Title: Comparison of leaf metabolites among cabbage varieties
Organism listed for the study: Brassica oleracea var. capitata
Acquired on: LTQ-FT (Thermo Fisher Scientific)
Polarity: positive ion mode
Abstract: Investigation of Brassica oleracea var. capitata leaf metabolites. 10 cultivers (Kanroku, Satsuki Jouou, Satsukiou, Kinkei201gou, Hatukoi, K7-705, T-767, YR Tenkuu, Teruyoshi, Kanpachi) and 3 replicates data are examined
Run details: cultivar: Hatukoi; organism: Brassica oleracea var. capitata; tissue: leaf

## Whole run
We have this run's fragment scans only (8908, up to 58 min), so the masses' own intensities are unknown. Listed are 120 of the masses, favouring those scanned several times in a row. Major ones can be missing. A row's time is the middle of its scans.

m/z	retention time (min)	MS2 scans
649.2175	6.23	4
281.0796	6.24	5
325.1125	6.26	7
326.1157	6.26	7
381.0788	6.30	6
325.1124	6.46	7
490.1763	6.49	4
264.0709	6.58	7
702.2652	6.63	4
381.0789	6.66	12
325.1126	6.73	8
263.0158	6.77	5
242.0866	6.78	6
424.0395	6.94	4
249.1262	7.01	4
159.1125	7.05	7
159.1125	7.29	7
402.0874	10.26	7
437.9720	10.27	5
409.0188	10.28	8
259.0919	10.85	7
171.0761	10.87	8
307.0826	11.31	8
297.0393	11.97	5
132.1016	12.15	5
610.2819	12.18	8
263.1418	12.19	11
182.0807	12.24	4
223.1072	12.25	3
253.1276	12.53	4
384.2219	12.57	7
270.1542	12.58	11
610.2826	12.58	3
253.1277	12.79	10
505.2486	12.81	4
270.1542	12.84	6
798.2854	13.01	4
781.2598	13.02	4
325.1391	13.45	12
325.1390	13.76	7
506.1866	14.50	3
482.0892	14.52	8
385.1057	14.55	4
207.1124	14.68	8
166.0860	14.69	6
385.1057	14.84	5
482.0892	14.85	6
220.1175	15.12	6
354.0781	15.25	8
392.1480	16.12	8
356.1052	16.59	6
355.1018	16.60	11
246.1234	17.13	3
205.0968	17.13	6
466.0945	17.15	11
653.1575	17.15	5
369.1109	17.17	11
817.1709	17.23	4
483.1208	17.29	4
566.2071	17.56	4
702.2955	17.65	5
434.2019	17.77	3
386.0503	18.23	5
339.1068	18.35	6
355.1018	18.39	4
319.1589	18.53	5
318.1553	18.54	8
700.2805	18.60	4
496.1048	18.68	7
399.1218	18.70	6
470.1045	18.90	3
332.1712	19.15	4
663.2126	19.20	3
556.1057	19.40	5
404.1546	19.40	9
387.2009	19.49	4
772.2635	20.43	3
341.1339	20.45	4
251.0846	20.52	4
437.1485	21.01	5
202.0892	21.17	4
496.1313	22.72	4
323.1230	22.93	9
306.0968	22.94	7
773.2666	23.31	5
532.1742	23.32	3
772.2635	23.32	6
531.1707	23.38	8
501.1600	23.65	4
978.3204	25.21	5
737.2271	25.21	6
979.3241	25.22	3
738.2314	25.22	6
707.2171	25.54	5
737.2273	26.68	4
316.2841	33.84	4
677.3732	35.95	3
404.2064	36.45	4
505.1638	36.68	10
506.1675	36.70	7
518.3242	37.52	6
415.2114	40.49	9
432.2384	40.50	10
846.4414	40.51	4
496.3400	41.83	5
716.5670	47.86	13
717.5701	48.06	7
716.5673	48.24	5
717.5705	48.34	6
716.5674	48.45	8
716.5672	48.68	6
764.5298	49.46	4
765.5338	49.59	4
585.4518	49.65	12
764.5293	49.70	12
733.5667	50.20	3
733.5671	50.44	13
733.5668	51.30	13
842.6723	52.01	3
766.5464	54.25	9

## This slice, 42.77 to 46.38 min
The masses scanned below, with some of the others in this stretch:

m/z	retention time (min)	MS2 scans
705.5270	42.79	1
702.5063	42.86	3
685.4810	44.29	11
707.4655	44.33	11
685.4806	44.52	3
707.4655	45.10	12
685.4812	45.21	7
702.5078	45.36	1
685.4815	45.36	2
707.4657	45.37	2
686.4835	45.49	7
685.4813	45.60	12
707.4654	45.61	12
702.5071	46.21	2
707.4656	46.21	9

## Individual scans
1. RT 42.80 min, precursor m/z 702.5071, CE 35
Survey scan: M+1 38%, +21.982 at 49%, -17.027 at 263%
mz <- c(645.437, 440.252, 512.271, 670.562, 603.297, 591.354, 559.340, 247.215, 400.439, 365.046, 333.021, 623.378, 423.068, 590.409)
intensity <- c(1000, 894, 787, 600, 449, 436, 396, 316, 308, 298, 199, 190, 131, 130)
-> Ion formula probably C38H73NO8P+. This ion alone may not settle the call.

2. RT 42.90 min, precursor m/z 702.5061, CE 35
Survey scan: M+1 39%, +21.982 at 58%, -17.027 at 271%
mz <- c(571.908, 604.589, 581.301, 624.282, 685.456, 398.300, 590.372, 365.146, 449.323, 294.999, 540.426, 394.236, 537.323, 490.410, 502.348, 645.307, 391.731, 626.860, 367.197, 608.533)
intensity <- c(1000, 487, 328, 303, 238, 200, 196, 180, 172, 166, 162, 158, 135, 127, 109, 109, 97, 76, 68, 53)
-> Ion formula probably C38H73NO8P+. This ion alone may not settle the call. Some main peaks are unassigned, so the spectrum may be mixed.

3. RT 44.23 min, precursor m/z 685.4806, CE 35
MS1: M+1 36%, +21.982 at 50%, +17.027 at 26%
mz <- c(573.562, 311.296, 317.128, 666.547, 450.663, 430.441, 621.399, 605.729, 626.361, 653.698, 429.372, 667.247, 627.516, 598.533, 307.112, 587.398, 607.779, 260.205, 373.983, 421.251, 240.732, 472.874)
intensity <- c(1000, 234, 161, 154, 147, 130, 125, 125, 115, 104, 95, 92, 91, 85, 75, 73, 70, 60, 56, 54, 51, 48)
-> Ion formula probably C38H70O8P+. This scan alone may not settle the call. Some main peaks are unassigned, so the spectrum may be mixed.

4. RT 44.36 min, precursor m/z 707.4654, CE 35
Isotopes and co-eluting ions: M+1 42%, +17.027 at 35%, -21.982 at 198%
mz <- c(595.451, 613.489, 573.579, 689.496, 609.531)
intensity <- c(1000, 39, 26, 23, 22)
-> A weak lead: PA 35:3, C38H69O8P, [M+Na]+. This ion alone may not settle the call. Confidence 0.67.

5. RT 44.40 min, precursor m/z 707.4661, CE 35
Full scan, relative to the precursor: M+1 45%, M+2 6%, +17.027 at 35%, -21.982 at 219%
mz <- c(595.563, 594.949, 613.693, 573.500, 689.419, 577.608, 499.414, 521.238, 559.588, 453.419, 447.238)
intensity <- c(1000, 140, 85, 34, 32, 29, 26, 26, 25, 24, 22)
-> Ion formula probably C38H69NaO8P+. This ion alone may not settle the call. Some main peaks are unassigned, so the spectrum may be mixed.

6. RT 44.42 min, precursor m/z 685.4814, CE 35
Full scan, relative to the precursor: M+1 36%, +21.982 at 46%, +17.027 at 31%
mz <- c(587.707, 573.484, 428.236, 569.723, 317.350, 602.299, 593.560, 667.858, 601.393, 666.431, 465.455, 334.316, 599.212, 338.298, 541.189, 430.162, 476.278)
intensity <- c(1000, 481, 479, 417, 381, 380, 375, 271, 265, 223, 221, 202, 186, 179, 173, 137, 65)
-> Ion formula probably C38H70O8P+. This scan alone may not settle the call. Some main peaks are unassigned, so the spectrum may be mixed.

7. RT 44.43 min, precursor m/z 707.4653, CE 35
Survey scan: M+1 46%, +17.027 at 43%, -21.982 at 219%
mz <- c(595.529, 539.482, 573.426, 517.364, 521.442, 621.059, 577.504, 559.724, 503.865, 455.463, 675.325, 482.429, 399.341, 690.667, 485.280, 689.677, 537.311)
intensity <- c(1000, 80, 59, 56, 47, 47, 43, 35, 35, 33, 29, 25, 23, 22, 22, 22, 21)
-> Ion formula probably C38H69NaO8P+. This ion alone may not settle the call. Some main peaks are unassigned, so the spectrum may be mixed.

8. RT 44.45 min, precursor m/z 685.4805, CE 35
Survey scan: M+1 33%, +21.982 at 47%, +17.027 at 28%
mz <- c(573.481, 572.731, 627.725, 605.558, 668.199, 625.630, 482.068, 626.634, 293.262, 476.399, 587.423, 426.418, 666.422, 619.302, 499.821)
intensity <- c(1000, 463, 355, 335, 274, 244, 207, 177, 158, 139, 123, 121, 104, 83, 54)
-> Ion formula probably C38H70O8P+. This scan alone may not settle the call. Some main peaks are unassigned, so the spectrum may be mixed.

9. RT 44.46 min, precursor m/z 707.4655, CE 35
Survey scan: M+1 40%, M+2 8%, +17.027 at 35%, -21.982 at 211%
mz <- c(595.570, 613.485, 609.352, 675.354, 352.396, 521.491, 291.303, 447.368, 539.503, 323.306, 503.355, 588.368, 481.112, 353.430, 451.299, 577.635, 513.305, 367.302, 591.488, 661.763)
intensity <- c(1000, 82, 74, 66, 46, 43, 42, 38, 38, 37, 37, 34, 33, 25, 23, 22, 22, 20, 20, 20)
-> Ion formula probably C38H69NaO8P+. This ion alone may not settle the call. Some main peaks are unassigned, so the spectrum may be mixed.

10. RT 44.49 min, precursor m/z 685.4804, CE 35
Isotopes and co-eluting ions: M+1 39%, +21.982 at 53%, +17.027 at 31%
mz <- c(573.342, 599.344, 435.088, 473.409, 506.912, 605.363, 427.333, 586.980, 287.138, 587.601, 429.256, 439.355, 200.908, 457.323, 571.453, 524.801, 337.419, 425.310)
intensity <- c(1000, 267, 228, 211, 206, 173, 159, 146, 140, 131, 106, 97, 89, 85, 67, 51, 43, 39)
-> Ion formula probably C38H70O8P+. This scan alone may not settle the call. Some main peaks are unassigned, so the spectrum may be mixed.

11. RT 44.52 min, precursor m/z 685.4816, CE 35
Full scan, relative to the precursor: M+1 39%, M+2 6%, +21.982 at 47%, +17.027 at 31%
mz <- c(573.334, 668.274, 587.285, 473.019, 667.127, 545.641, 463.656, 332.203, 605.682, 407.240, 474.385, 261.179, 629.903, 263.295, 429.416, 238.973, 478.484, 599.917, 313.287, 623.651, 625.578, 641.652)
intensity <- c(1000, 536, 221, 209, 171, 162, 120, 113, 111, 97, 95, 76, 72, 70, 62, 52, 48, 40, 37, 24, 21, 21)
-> Ion formula probably C38H70O8P+. This scan alone may not settle the call. Some main peaks are unassigned, so the spectrum may be mixed.

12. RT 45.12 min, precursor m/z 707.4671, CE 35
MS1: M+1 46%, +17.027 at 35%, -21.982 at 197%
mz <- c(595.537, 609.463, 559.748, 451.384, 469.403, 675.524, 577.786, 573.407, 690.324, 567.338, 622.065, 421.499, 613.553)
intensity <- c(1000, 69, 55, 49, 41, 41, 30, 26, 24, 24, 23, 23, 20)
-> Ion formula probably C38H69NaO8P+. This ion alone may not settle the call. Some main peaks are unassigned, so the spectrum may be mixed.

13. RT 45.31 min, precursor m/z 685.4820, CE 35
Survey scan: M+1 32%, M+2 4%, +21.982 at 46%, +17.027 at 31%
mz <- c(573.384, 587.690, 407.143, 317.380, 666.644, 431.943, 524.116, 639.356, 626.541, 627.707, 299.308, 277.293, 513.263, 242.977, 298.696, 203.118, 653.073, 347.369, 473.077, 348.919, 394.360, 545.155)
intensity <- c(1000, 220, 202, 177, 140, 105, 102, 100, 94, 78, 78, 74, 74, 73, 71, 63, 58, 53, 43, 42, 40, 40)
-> Ion formula probably C38H70O8P+. This scan alone may not settle the call. Some main peaks are unassigned, so the spectrum may be mixed.

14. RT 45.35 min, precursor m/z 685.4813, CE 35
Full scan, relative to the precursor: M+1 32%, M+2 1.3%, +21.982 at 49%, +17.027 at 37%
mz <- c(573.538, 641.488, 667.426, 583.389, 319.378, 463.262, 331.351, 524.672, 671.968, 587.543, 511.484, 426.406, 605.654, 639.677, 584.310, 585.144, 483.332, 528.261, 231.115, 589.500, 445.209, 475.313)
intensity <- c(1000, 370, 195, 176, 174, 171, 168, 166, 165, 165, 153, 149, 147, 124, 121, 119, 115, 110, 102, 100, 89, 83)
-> Ion formula probably C38H70O8P+. This scan alone may not settle the call. Some main peaks are unassigned, so the spectrum may be mixed.

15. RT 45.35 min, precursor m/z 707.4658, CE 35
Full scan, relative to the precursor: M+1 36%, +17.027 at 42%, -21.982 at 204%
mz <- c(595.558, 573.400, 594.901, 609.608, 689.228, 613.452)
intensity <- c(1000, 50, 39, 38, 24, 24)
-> Ion formula probably C38H69NaO8P+. This ion alone may not settle the call. Some main peaks are unassigned, so the spectrum may be mixed.

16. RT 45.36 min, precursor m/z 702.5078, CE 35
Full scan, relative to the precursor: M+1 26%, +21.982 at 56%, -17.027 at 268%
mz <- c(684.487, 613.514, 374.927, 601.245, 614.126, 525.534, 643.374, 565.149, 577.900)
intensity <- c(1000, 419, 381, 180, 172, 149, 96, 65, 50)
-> Ion formula probably C38H73NO8P+. This ion alone may not settle the call.

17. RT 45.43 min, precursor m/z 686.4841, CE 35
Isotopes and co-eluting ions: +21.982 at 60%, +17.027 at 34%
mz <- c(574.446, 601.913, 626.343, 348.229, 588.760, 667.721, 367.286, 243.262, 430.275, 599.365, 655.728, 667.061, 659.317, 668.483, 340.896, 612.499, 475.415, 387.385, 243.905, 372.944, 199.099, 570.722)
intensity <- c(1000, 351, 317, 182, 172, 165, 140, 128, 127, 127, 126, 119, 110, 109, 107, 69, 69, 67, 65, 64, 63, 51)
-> Ion formula probably C38H70O8P+. What was isolated is the M+1 isotope of that ion.

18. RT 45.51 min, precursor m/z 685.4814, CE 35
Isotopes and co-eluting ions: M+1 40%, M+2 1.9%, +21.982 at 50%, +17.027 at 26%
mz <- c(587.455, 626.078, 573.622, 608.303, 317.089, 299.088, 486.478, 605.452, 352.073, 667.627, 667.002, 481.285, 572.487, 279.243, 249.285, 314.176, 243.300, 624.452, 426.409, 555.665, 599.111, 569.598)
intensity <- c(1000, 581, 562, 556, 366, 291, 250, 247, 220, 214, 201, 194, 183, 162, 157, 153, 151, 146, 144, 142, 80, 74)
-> Ion formula probably C38H70O8P+. This scan alone may not settle the call. Some main peaks are unassigned, so the spectrum may be mixed.

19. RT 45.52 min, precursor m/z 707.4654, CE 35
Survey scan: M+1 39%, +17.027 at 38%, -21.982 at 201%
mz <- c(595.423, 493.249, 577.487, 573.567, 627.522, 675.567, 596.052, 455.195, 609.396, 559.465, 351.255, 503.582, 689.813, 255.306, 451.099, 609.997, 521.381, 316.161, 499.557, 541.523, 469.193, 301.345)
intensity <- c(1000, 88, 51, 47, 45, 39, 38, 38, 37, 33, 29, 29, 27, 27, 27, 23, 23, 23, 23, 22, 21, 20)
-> Ion formula probably C38H69NaO8P+. This ion alone may not settle the call.

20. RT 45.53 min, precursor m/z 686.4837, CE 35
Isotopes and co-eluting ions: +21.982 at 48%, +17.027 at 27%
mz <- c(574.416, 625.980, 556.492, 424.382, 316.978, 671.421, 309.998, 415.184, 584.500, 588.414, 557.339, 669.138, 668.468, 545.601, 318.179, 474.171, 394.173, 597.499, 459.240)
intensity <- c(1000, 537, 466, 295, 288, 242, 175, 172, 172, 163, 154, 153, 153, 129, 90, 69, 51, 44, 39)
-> Ion formula probably C38H70O8P+. What was isolated is the M+1 isotope of that ion.

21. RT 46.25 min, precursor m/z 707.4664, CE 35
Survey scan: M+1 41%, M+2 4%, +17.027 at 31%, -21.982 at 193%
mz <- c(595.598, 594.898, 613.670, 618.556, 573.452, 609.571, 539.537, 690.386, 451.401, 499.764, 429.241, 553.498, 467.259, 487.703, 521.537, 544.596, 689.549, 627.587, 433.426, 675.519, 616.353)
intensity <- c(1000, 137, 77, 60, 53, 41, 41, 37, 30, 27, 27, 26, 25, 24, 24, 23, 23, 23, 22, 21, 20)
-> Ion formula probably C38H69NaO8P+. This ion alone may not settle the call. Some main peaks are unassigned, so the spectrum may be mixed.

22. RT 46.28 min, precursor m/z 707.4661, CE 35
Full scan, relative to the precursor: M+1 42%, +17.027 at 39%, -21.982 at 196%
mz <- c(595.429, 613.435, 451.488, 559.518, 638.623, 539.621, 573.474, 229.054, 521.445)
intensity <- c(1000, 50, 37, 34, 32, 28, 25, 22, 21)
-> A weak lead: PA 35:3, C38H69O8P, [M+Na]+. This ion alone may not settle the call. Confidence 0.59.

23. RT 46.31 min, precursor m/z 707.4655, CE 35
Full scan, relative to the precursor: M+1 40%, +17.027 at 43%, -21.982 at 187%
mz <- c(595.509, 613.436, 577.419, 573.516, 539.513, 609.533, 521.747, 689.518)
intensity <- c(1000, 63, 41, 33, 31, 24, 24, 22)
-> Ion formula probably C38H69NaO8P+. This ion alone may not settle the call. Some main peaks are unassigned, so the spectrum may be mixed.

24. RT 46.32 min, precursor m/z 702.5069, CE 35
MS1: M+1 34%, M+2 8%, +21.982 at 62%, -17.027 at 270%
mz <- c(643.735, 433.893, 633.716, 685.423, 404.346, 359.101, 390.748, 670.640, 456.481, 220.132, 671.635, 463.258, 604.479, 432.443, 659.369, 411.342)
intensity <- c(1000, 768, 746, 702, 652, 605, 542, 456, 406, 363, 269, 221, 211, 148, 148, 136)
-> Ion formula probably C38H73NO8P+. This ion alone may not settle the call. Some main peaks are unassigned, so the spectrum may be mixed.

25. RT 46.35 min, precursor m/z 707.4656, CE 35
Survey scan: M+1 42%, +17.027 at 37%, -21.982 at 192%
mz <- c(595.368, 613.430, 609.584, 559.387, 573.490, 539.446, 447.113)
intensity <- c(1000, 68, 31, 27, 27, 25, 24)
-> A weak lead: PA 35:3, C38H69O8P, [M+Na]+. This ion alone may not settle the call. Confidence 0.64.
Peak formulas, by exact mass: 613.430 = C36H63NaO4P+; 595.368 = C31H57NaO7P+

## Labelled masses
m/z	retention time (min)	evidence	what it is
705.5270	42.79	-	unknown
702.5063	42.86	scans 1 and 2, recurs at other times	tentatively C38H73NO8P+ (perhaps background, or a peak's tail)
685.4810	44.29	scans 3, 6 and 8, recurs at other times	tentatively C38H70O8P+ (the spectrum may be mixed) (perhaps background, or a peak's tail)
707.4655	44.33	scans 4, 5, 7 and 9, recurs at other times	tentatively PA 35:3, C38H69O8P [M+Na]+ (perhaps background, or a peak's tail)
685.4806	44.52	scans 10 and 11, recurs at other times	tentatively C38H70O8P+ (the spectrum may be mixed) (perhaps background, or a peak's tail)
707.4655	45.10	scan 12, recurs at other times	tentatively C38H69NaO8P+ (the spectrum may be mixed) (perhaps background, or a peak's tail)
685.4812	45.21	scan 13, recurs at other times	tentatively C38H70O8P+ (the spectrum may be mixed) (perhaps background, or a peak's tail)
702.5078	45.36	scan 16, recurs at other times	tentatively C38H73NO8P+ (perhaps background, or a peak's tail)
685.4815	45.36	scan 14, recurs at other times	tentatively C38H70O8P+ (the spectrum may be mixed) (perhaps background, or a peak's tail)
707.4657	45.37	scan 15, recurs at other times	tentatively C38H69NaO8P+ (the spectrum may be mixed) (perhaps background, or a peak's tail)
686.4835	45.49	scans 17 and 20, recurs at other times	perhaps an isotope peak of C38H70O8P+ (perhaps background, or a peak's tail)
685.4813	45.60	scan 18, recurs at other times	tentatively C38H70O8P+ (the spectrum may be mixed) (perhaps background, or a peak's tail)
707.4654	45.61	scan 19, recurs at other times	tentatively C38H69NaO8P+ (perhaps background, or a peak's tail)
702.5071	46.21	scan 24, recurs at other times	tentatively C38H73NO8P+ (the spectrum may be mixed) (perhaps background, or a peak's tail)
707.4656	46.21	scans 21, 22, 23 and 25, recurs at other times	tentatively PA 35:3, C38H69O8P [M+Na]+ (perhaps background, or a peak's tail)